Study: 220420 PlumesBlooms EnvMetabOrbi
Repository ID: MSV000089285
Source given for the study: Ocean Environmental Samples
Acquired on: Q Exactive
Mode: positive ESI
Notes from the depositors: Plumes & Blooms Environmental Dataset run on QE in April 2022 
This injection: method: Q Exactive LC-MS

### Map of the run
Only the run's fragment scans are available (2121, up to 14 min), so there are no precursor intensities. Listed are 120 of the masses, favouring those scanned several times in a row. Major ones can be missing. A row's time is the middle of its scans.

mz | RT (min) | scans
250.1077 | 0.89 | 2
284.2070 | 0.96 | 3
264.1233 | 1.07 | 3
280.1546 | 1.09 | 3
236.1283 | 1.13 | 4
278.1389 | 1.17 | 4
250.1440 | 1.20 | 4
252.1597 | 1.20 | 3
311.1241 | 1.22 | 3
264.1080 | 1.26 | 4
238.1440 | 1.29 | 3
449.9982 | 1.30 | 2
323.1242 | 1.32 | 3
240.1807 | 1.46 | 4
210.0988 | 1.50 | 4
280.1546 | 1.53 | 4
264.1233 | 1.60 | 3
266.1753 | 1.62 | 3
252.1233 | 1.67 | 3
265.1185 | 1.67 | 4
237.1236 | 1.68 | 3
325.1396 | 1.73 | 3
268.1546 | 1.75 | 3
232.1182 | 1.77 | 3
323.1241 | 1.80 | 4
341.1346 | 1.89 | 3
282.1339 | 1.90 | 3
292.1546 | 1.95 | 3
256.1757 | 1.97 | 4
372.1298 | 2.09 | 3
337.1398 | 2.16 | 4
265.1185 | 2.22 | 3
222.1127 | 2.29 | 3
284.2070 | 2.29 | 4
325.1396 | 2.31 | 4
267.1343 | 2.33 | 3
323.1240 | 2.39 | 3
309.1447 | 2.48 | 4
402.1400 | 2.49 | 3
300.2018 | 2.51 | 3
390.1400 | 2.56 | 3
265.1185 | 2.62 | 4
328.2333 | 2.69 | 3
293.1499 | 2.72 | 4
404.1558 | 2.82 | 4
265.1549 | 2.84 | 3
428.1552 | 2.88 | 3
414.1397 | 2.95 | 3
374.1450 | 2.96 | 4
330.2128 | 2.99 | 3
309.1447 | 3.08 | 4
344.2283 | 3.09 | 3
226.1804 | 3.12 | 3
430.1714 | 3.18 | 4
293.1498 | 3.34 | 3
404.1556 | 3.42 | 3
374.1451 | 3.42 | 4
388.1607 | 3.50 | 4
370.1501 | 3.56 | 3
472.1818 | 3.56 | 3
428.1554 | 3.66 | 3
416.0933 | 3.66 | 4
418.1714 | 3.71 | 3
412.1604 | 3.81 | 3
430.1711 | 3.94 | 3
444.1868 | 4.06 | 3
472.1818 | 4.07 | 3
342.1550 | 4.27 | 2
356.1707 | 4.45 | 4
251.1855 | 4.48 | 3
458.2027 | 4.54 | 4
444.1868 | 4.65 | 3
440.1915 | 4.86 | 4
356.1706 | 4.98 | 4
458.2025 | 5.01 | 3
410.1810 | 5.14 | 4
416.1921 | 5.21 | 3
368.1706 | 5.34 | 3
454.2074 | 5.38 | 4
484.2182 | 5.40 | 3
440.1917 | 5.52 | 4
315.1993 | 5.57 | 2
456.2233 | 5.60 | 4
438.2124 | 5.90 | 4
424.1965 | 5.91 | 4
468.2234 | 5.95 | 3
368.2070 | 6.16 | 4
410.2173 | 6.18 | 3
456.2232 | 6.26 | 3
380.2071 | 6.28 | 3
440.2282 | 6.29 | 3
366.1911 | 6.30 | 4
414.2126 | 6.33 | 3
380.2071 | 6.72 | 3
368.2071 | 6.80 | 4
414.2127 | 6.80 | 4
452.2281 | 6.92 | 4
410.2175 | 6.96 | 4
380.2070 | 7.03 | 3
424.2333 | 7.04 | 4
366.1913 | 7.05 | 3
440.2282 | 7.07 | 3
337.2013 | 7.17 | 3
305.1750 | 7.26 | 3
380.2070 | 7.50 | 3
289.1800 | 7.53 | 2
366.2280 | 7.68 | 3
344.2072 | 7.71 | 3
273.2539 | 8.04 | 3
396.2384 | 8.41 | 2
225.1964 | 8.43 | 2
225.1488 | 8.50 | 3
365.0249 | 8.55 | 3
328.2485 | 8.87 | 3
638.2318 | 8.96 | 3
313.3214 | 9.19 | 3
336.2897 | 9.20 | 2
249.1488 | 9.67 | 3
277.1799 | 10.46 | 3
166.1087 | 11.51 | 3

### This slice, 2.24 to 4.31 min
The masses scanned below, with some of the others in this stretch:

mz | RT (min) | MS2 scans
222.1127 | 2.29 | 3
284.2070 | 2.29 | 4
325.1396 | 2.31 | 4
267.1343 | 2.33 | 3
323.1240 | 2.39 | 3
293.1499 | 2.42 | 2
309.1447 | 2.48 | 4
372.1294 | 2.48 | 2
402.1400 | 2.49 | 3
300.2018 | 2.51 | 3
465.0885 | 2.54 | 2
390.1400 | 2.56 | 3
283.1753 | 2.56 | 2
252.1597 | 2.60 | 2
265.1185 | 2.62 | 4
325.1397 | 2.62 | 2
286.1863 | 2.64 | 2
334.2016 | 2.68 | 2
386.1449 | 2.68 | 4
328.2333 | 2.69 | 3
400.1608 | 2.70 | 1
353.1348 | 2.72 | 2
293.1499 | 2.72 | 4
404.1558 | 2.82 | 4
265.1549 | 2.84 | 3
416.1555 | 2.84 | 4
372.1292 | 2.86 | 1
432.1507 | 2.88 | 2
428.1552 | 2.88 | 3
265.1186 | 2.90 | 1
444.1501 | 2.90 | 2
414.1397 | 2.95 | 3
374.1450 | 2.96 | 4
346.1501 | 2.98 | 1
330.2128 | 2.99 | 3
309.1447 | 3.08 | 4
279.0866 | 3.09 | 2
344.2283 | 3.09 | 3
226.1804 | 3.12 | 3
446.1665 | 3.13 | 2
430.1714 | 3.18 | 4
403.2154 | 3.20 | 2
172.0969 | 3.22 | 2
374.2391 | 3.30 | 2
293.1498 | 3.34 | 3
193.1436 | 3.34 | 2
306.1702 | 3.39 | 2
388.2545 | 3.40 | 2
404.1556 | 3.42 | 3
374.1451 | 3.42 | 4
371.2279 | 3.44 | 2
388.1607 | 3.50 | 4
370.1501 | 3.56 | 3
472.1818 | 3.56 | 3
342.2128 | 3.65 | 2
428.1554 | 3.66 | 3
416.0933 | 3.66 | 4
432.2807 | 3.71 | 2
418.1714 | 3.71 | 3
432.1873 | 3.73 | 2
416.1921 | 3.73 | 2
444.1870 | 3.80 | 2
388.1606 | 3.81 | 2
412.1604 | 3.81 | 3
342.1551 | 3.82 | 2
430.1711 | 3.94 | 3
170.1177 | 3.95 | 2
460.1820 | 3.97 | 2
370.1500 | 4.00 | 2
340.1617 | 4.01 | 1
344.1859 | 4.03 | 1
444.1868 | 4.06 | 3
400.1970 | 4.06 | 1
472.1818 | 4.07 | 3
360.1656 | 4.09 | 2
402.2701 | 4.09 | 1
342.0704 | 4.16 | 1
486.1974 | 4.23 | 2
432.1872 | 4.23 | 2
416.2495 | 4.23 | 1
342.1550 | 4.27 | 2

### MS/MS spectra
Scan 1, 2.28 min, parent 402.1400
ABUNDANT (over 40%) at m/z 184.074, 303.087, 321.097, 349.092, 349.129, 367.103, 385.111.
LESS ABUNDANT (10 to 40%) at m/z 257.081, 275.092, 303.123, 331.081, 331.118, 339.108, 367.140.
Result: Precursor loses H2O + NH3 to 367.103. Tentative formulas, best first: C17H24NO10+ 0.73. Assuming C17H24NO10+: fragments: 367.103 C17H19O9+, 349.092 C17H17O8+, 339.108 C16H19O8+, 331.081 C17H15O7+, 321.097 C16H17O7+, 303.087 C16H15O6+, 275.092 C15H15O5+, 257.081 C15H13O4+. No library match.

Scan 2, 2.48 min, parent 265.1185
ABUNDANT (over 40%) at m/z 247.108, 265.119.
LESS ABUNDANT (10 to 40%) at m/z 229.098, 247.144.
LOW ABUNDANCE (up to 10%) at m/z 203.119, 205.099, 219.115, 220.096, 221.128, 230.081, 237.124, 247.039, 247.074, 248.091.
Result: Likely formula C13H16N2O4 ([M+H]+, ion C13H17N2O4+).
Assigned peaks: m/z 203.119 C12H15N2O+; m/z 220.096 C12H14NO3+; m/z 221.128 C12H17N2O2+; m/z 229.098 C13H13N2O2+; m/z 230.081 C13H12NO3+; m/z 237.124 C12H17N2O3+; m/z 247.108 C13H15N2O3+; m/z 248.091 C13H14NO4+; m/z 265.119 precursor

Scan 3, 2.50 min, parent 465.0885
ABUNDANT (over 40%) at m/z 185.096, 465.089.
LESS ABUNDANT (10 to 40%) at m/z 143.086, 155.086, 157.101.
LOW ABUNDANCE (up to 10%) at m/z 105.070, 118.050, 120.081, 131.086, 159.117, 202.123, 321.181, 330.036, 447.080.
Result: By mass alone: 159.117 C12H15+, 157.101 C12H13+, 155.086 C12H11+, 143.086 C11H11+, 131.086 C10H11+, 118.050 C4H8NO3+. Tentative formulas, best first: C21H22ClN2O6S+ 0.15. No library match.

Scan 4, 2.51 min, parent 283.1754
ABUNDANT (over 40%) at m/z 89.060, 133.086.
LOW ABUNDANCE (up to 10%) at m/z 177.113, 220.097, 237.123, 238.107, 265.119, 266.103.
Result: [M+H]+ of C12H26O7, probably Hexaethylene glycol, OCCOCCOCCOCCOCCOCCO. Likely class: Organooxygen compounds.
Assigned peaks: m/z 89.060 C4H9O2+ (piece *CCOCCO); m/z 133.086 C6H13O3+ (piece *CCOCCOCCO); m/z 177.113 C8H17O4+ (piece *CCOCCOCCOCCO)
Structure candidates for C12H26O7 [M+H]+, most likely first: 0.83 Hexaethylene glycol, OCCOCCOCCOCCOCCOCCO; 0.17 not listed

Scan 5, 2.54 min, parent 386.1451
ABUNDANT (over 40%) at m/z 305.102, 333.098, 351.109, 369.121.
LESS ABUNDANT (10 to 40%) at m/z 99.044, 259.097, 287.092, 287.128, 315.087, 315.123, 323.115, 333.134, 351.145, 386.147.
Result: Likely formula C17H20O9 ([M+NH4]+, ion C17H24NO9+).
Assigned peaks: m/z 99.044 C5H7O2+; m/z 259.097 C15H15O4+; m/z 287.092 C16H15O5+; m/z 305.102 C16H17O6+; m/z 315.087 C17H15O6+; m/z 333.098 C17H17O7+; m/z 386.147 precursor

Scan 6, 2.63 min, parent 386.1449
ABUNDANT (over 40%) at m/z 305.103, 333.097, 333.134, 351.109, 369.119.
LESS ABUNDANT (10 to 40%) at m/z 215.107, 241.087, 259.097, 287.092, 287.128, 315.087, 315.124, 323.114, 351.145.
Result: Likely formula C17H20O9 ([M+NH4]+, ion C17H24NO9+).
Assigned peaks: m/z 215.107 C14H15O2+; m/z 241.087 C15H13O3+; m/z 259.097 C15H15O4+; m/z 287.092 C16H15O5+; m/z 305.103 C16H17O6+; m/z 315.087 C17H15O6+; m/z 333.097 C17H17O7+; m/z 369.119 C17H21O9+

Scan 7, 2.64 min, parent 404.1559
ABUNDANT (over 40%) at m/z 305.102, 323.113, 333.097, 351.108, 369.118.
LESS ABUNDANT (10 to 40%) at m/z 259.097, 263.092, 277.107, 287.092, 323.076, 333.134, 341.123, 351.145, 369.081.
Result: Precursor loses H2O + NH3 to 369.118. Tentative formulas, best first: C17H26NO10+ 0.66. If right, neutral C17H22O10, [M+NH4]+. Assuming C17H26NO10+: fragments: 369.118 C17H21O9+, 351.108 C17H19O8+, 341.123 C16H21O8+, 333.097 C17H17O7+, 323.113 C16H19O7+, 323.076 C15H15O8+, 305.102 C16H17O6+, 287.092 C16H15O5+, 277.107 C15H17O5+, 263.092 C14H15O5+, 259.097 C15H15O4+. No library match.

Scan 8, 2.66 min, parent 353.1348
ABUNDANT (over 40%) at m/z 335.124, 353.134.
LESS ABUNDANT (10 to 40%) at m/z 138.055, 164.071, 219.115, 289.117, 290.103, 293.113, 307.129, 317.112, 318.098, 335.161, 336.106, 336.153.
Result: Best ion formula, uncertain: C16H21N2O7+.
Assigned peaks: m/z 138.055 C7H8NO2+; m/z 164.071 C9H10NO2+; m/z 289.117 C12H19NO7+•; m/z 290.103 C15H16NO5+; m/z 293.113 C14H17N2O5+; m/z 307.129 C15H19N2O5+; m/z 318.098 C16H16NO6+; m/z 335.124 C16H19N2O6+; m/z 353.134 precursor

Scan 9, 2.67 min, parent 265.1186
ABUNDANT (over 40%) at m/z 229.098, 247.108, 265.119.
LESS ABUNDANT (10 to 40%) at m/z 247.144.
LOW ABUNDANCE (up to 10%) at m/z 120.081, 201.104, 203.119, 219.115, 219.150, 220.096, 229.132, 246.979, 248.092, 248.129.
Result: Likely formula C13H16N2O4 ([M+H]+, ion C13H17N2O4+).
Assigned peaks: m/z 120.081 C8H10N+; m/z 203.119 C12H15N2O+; m/z 229.098 C13H13N2O2+; m/z 247.108 C13H15N2O3+; m/z 248.092 C13H14NO4+; m/z 265.119 precursor

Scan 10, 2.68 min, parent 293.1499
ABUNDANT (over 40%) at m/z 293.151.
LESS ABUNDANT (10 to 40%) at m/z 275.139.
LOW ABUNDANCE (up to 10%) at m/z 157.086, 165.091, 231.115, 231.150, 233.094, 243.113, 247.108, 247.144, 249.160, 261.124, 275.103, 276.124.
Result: Likely formula C15H20N2O4 ([M+H]+, ion C15H21N2O4+). This scan alone may not settle the call.
Assigned peaks: m/z 157.086 C8H13O3+; m/z 165.091 C10H13O2+; m/z 231.150 C14H19N2O+; m/z 243.113 C14H15N2O2+; m/z 247.108 C13H15N2O3+; m/z 247.144 C14H19N2O2+; m/z 249.160 C14H21N2O2+; m/z 261.124 C14H17N2O3+; m/z 275.139 C15H19N2O3+; m/z 276.124 C15H18NO4+; m/z 293.151 precursor

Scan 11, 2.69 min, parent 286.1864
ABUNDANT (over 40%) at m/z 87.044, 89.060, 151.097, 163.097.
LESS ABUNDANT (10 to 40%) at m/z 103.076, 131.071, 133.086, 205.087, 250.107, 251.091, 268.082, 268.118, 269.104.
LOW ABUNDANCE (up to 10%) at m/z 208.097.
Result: Likely formula C11H24O7 ([M+NH4]+, ion C11H28NO7+). This scan alone may not settle the call.
Assigned peaks: m/z 87.044 C4H7O2+; m/z 89.060 C4H9O2+; m/z 103.076 C5H11O2+; m/z 131.071 C6H11O3+; m/z 133.086 C6H13O3+; m/z 151.097 C6H15O4+
Structure candidates for C11H24O7 [M+NH4]+, most likely first: 0.19 COC(O)COCCOCCOCCOCCO; 0.81 not listed

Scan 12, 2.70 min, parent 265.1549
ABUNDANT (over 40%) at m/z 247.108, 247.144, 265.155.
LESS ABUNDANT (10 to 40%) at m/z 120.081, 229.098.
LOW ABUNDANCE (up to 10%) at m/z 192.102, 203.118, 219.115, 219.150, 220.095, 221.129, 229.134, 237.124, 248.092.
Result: Ion formula C14H21N2O3+; adduct and structure open.

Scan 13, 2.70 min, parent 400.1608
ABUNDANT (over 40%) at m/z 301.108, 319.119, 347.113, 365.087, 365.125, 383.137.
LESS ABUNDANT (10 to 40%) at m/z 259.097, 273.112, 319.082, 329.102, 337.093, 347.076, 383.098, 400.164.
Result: Likely formula C18H22O9 ([M+NH4]+, ion C18H26NO9+).
Assigned peaks: m/z 259.097 C15H15O4+; m/z 273.112 C16H17O4+; m/z 301.108 C17H17O5+; m/z 319.082 C16H15O7+; m/z 319.119 C17H19O6+; m/z 329.102 C18H17O6+; m/z 337.093 C16H17O8+; m/z 347.113 C18H19O7+; m/z 400.164 precursor

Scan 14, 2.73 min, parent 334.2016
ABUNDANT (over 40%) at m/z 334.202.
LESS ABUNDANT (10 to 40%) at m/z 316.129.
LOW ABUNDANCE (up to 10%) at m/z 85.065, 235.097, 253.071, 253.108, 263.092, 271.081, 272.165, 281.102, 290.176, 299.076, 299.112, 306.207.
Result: Best ion formula, uncertain: C19H28NO4+. This scan alone may not settle the call.
Assigned peaks: m/z 85.065 C5H9O+; m/z 235.097 C13H15O4+; m/z 272.165 C17H22NO2+; m/z 290.176 C17H24NO3+; m/z 306.207 C18H28NO3+; m/z 334.202 precursor

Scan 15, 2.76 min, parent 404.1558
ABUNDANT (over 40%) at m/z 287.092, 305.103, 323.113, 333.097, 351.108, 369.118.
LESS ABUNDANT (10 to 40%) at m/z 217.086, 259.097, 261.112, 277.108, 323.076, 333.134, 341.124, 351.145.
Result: Precursor loses H2O + NH3 to 369.118. Tentative formulas, best first: C17H26NO10+ 0.84. If right, neutral C17H22O10, [M+NH4]+. Assuming C17H26NO10+: peaks explained: 369.118 C17H21O9+, 351.108 C17H19O8+, 341.124 C16H21O8+, 333.097 C17H17O7+, 323.113 C16H19O7+, 323.076 C15H15O8+, 305.103 C16H17O6+, 287.092 C16H15O5+, 277.108 C15H17O5+, 261.112 C15H17O4+, 259.097 C15H15O4+, 217.086 C13H13O3+. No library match.

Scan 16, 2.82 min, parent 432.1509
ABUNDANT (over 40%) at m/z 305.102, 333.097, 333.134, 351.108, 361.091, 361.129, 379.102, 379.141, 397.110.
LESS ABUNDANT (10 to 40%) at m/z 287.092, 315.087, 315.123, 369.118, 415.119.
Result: Likely formula C18H22O11 ([M+NH4]+, ion C18H26NO11+).
Assigned peaks: m/z 287.092 C16H15O5+; m/z 305.102 C16H17O6+; m/z 315.087 C17H15O6+; m/z 333.097 C17H17O7+; m/z 351.108 C17H19O8+; m/z 369.118 C17H21O9+; m/z 379.102 C18H19O9+

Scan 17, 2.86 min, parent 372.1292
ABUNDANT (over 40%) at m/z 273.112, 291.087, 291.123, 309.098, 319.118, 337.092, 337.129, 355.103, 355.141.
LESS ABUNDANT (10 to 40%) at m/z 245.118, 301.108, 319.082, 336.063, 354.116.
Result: Ion formula C16H22NO9+; adduct and structure open.
Assigned peaks: m/z 245.118 C15H17O3+; m/z 291.087 C15H15O6+; m/z 309.098 C15H17O7+; m/z 319.082 C16H15O7+; m/z 337.092 C16H17O8+; m/z 355.103 C16H19O9+

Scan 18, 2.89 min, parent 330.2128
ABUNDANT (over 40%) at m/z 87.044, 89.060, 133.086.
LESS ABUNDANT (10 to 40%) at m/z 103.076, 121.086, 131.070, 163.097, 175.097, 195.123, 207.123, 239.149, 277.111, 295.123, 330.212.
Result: Likely formula C13H28O8 ([M+NH4]+, ion C13H32NO8+). Likely class: Organooxygen compounds.
Assigned peaks: m/z 87.044 C4H7O2+; m/z 89.060 C4H9O2+; m/z 103.076 C5H11O2+; m/z 121.086 C5H13O3+; m/z 131.070 C6H11O3+; m/z 133.086 C6H13O3+; m/z 163.097 C7H15O4+; m/z 175.097 C8H15O4+; m/z 195.123 C8H19O5+; m/z 239.149 C10H23O6+; m/z 330.212 precursor
Structure candidates for C13H28O8 [M+NH4]+, most likely first: 0.06 OCCOCCOCCOCCOCCOCC(O)CO; 0.05 COC(O)COCCOCCOCCOCCOCCO; 0.89 not listed

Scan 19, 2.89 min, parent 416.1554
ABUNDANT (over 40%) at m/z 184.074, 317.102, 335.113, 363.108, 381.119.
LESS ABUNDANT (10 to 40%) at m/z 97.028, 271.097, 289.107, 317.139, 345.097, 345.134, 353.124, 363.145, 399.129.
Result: Precursor loses NH3 to 399.129, H2O + NH3 to 381.119. Tentative formulas, best first: C18H26NO10+ 0.90. If right, neutral C18H22O10, [M+NH4]+. Assuming C18H26NO10+: fragments: 399.129 C18H23O10+, 381.119 C18H21O9+, 363.108 C18H19O8+, 353.124 C17H21O8+, 345.097 C18H17O7+, 335.113 C17H19O7+, 317.102 C17H17O6+, 289.107 C16H17O5+, 271.097 C16H15O4+, 97.028 C5H5O2+. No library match.

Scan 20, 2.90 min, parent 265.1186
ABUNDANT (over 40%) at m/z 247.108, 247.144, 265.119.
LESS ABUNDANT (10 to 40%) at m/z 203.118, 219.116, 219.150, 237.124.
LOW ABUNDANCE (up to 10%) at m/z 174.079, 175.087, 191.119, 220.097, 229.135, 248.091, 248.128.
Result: Ion formula C13H17N2O4+; adduct and structure open.

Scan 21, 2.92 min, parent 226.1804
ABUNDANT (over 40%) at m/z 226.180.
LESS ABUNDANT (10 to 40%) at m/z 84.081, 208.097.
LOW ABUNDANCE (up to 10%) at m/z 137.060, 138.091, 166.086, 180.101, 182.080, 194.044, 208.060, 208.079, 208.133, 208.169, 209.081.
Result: Best ion formula, uncertain: C13H24NO2+. The call may need more than this one scan.

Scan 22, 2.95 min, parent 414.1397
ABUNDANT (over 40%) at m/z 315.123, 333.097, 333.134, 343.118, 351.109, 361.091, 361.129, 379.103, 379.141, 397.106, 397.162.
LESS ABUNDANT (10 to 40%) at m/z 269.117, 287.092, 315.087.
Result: Likely formula C18H20O10 ([M+NH4]+, ion C18H24NO10+).
Assigned peaks: m/z 269.117 C17H17O3+; m/z 287.092 C16H15O5+; m/z 315.087 C17H15O6+; m/z 333.097 C17H17O7+; m/z 351.109 C17H19O8+; m/z 361.091 C18H17O8+; m/z 379.103 C18H19O9+

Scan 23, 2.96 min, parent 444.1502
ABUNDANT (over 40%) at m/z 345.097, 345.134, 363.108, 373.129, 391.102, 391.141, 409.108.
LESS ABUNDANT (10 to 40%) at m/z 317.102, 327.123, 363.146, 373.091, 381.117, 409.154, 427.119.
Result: Likely formula C19H22O11 ([M+NH4]+, ion C19H26NO11+).
Assigned peaks: m/z 317.102 C17H17O6+; m/z 345.097 C18H17O7+; m/z 363.108 C18H19O8+; m/z 373.091 C19H17O8+; m/z 391.102 C19H19O9+

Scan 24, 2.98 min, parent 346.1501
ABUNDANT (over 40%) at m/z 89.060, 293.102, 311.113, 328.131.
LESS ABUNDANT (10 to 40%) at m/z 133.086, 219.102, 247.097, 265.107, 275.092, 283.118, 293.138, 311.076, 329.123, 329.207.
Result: Likely formula C15H20O8 ([M+NH4]+, ion C15H24NO8+).
Assigned peaks: m/z 89.060 C4H9O2+; m/z 133.086 C6H13O3+; m/z 219.102 C13H15O3+; m/z 247.097 C14H15O4+; m/z 265.107 C14H17O5+; m/z 275.092 C15H15O5+; m/z 283.118 C14H19O6+; m/z 293.102 C15H17O6+; m/z 311.113 C15H19O7+; m/z 329.123 C15H21O8+

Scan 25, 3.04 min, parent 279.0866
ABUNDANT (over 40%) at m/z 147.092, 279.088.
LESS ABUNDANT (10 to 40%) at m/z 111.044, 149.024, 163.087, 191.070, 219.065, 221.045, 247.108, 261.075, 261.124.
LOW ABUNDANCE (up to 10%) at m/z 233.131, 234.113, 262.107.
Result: Best ion formula, uncertain: C14H15O6+.

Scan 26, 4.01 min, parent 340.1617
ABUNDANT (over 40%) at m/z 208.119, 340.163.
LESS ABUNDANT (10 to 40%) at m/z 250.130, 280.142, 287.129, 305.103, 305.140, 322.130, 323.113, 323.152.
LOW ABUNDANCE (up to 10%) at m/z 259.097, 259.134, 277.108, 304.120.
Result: Precursor loses C2H4O2 to 280.142, C5H8O4 to 208.119. Formula: undetermined. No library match.

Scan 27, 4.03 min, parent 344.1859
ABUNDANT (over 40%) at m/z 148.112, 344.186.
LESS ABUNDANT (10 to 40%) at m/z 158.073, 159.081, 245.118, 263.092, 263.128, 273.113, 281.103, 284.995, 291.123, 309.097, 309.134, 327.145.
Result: Best ion formula, uncertain: C20H26NO4+. This scan alone may not settle the call.
Assigned peaks: m/z 148.112 C10H14N+; m/z 158.073 C11H10O+•; m/z 159.081 C11H11O+; m/z 245.118 C15H17O3+; m/z 263.128 C15H19O4+; m/z 273.113 C16H17O4+; m/z 344.186 precursor

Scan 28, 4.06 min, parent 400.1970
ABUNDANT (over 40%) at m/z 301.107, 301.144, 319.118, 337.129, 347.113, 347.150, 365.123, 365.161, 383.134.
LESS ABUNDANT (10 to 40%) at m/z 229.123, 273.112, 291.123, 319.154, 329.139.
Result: Likely formula C19H26O8 ([M+NH4]+, ion C19H30NO8+).
Assigned peaks: m/z 273.112 C16H17O4+; m/z 291.123 C16H19O5+; m/z 301.107 C17H17O5+; m/z 301.144 C18H21O4+; m/z 319.118 C17H19O6+; m/z 319.154 C18H23O5+; m/z 329.139 C19H21O5+; m/z 337.129 C17H21O7+; m/z 347.150 C19H23O6+; m/z 365.161 C19H25O7+

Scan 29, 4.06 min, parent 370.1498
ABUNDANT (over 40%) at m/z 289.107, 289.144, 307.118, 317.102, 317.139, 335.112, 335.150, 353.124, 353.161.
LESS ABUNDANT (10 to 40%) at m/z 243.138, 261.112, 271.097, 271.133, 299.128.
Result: Likely formula C17H20O8 ([M+NH4]+, ion C17H24NO8+).
Assigned peaks: m/z 243.138 C16H19O2+; m/z 261.112 C15H17O4+; m/z 271.097 C16H15O4+; m/z 289.107 C16H17O5+; m/z 307.118 C16H19O6+; m/z 317.102 C17H17O6+; m/z 335.112 C17H19O7+; m/z 353.124 C17H21O8+

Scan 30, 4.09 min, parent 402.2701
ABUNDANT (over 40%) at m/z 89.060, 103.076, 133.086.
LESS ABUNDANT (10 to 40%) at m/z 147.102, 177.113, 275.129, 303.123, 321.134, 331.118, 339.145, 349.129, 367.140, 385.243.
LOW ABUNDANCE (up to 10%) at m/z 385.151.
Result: [M+NH4]+ of C17H36O9; a weak lead is COCCOCCOCCOCCOCCOCCOCCOCCO or something close to it.
Assigned peaks: m/z 89.060 C4H9O2+; m/z 103.076 C5H11O2+; m/z 133.086 C6H13O3+; m/z 147.102 C7H15O3+; m/z 177.113 C8H17O4+; m/z 385.243 C17H37O9+
Structure candidates for C17H36O9 [M+NH4]+, most likely first: 0.35 COCCOCCOCCOCCOCCOCCOCCOCCO; 0.65 not listed

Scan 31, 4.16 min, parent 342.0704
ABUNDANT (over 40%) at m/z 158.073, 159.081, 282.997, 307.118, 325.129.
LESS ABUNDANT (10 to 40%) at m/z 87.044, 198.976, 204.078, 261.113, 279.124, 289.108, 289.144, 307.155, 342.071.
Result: Probably not a sample metabolite as such: calcium adduct ion, CaC9H20NO10+.

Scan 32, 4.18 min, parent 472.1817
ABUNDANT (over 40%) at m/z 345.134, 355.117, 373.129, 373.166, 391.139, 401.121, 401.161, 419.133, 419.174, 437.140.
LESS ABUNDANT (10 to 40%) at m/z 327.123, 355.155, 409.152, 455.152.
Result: Likely formula C21H26O11 ([M+NH4]+, ion C21H30NO11+).
Assigned peaks: m/z 327.123 C19H19O5+; m/z 345.134 C19H21O6+; m/z 373.129 C20H21O7+; m/z 391.139 C20H23O8+

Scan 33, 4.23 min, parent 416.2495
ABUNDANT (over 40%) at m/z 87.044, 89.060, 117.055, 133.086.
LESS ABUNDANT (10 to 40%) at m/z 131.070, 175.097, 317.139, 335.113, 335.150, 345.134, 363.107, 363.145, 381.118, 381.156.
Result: [M+NH4]+ of C17H34O10; a weak lead is COC(=O)COCCOCCOCCOCCOCCOCCOCCO or something close to it.

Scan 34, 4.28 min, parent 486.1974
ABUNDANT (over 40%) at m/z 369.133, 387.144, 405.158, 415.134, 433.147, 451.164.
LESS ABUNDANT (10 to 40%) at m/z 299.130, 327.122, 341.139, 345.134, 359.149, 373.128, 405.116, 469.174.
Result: Ion formula C22H32NO11+; adduct and structure open.
Assigned peaks: m/z 327.122 C19H19O5+; m/z 341.139 C20H21O5+; m/z 345.134 C19H21O6+; m/z 359.149 C20H23O6+; m/z 369.133 C21H21O6+; m/z 373.128 C20H21O7+; m/z 387.144 C21H23O7+

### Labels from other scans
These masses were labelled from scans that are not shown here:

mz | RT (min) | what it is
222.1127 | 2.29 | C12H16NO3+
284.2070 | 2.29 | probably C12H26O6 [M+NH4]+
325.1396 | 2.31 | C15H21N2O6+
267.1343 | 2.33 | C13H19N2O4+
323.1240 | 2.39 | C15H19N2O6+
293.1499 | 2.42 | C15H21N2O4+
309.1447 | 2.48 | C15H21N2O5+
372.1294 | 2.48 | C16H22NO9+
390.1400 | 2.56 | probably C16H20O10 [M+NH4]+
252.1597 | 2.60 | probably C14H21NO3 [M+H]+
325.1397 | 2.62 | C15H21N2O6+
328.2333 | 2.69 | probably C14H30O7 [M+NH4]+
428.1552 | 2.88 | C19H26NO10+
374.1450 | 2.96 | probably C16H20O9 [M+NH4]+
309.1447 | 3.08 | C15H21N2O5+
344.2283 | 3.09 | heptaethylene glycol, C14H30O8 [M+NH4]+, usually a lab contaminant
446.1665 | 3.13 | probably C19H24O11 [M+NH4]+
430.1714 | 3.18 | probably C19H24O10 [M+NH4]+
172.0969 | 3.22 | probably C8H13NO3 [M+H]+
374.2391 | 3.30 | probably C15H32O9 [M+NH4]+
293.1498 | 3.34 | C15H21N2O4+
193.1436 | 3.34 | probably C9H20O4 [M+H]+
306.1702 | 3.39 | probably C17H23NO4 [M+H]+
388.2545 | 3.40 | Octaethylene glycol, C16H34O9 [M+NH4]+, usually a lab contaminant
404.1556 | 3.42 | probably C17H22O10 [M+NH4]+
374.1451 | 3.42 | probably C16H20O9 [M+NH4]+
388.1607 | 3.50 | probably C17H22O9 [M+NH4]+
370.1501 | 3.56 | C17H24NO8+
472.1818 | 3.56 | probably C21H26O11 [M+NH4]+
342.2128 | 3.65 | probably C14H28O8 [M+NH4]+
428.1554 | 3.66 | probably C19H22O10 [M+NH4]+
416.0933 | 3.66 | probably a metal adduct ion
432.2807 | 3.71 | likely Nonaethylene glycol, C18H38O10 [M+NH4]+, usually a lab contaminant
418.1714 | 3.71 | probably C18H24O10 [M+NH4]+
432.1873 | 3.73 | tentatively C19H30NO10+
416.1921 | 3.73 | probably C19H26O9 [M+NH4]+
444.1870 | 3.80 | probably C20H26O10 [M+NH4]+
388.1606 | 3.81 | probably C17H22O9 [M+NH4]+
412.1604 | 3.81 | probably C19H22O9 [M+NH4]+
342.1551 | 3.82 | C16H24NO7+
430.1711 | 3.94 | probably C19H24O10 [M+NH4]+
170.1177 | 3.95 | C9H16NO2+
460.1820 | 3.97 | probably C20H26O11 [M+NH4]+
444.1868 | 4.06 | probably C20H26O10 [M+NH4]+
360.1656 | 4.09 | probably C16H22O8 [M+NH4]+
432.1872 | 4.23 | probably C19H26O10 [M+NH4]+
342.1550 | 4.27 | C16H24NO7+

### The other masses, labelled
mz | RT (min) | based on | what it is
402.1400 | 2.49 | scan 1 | not assigned
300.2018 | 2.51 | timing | probably [M+NH4]+ of the molecule that gives 283.1753 (likely Hexaethylene glycol), usually a lab contaminant
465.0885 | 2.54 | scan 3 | not assigned
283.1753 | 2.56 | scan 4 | likely Hexaethylene glycol, C12H26O7 [M+H]+, usually a lab contaminant
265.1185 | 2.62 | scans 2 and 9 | probably C13H16N2O4 [M+H]+
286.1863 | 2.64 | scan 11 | probably C11H24O7 [M+NH4]+
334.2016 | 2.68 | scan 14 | tentatively C19H28NO4+
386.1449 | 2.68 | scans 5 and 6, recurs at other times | probably C17H20O9 [M+NH4]+ (perhaps background, or a peak's tail)
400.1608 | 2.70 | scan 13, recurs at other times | probably C18H22O9 [M+NH4]+ (perhaps background, or a peak's tail)
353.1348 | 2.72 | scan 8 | tentatively C16H21N2O7+
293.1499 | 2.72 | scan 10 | probably C15H20N2O4 [M+H]+
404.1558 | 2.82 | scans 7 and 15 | not assigned
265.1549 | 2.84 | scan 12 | probably C14H21N2O3+
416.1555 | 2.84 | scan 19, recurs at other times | not assigned (perhaps background, or a peak's tail)
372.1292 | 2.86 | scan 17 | C16H22NO9+
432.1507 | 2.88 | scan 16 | probably C18H22O11 [M+NH4]+
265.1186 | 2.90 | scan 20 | probably C13H17N2O4+
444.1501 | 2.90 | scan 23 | probably C19H22O11 [M+NH4]+
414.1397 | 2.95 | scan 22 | probably C18H20O10 [M+NH4]+
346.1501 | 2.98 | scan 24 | probably C15H20O8 [M+NH4]+
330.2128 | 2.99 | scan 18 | probably C13H28O8 [M+NH4]+
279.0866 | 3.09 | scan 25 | tentatively C14H15O6+
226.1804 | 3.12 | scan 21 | tentatively C13H24NO2+
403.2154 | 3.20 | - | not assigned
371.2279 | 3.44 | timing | probably [M+H]+ of the molecule that gives 388.2545 (Octaethylene glycol), usually a lab contaminant
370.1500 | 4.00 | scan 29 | probably C17H20O8 [M+NH4]+
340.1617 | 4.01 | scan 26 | not assigned
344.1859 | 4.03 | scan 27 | tentatively C20H26NO4+
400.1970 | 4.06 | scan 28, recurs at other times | probably C19H26O8 [M+NH4]+ (perhaps background, or a peak's tail)
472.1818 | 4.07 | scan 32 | probably C21H26O11 [M+NH4]+
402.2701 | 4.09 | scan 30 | tentatively COCCOCCOCCOCCOCCOCCOCCOCCO or an isomer, C17H36O9 [M+NH4]+, usually a lab contaminant
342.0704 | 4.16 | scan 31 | probably a calcium adduct ion
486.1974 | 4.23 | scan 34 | C22H32NO11+
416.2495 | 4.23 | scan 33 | tentatively COC(=O)COCCOCCOCCOCCOCCOCCOCCO or an isomer, C17H34O10 [M+NH4]+, usually a lab contaminant

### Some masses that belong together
- At 2.56 min, 2 masses probably come from one molecule, likely Hexaethylene glycol (C12H26O7), usually a lab contaminant: 283.1753 [M+H]+ and 300.2018 [M+NH4]+.
- At 3.40 min, 2 masses probably come from one molecule, Octaethylene glycol (C16H34O9), usually a lab contaminant: 388.2545 [M+NH4]+ and 371.2279 [M+H]+.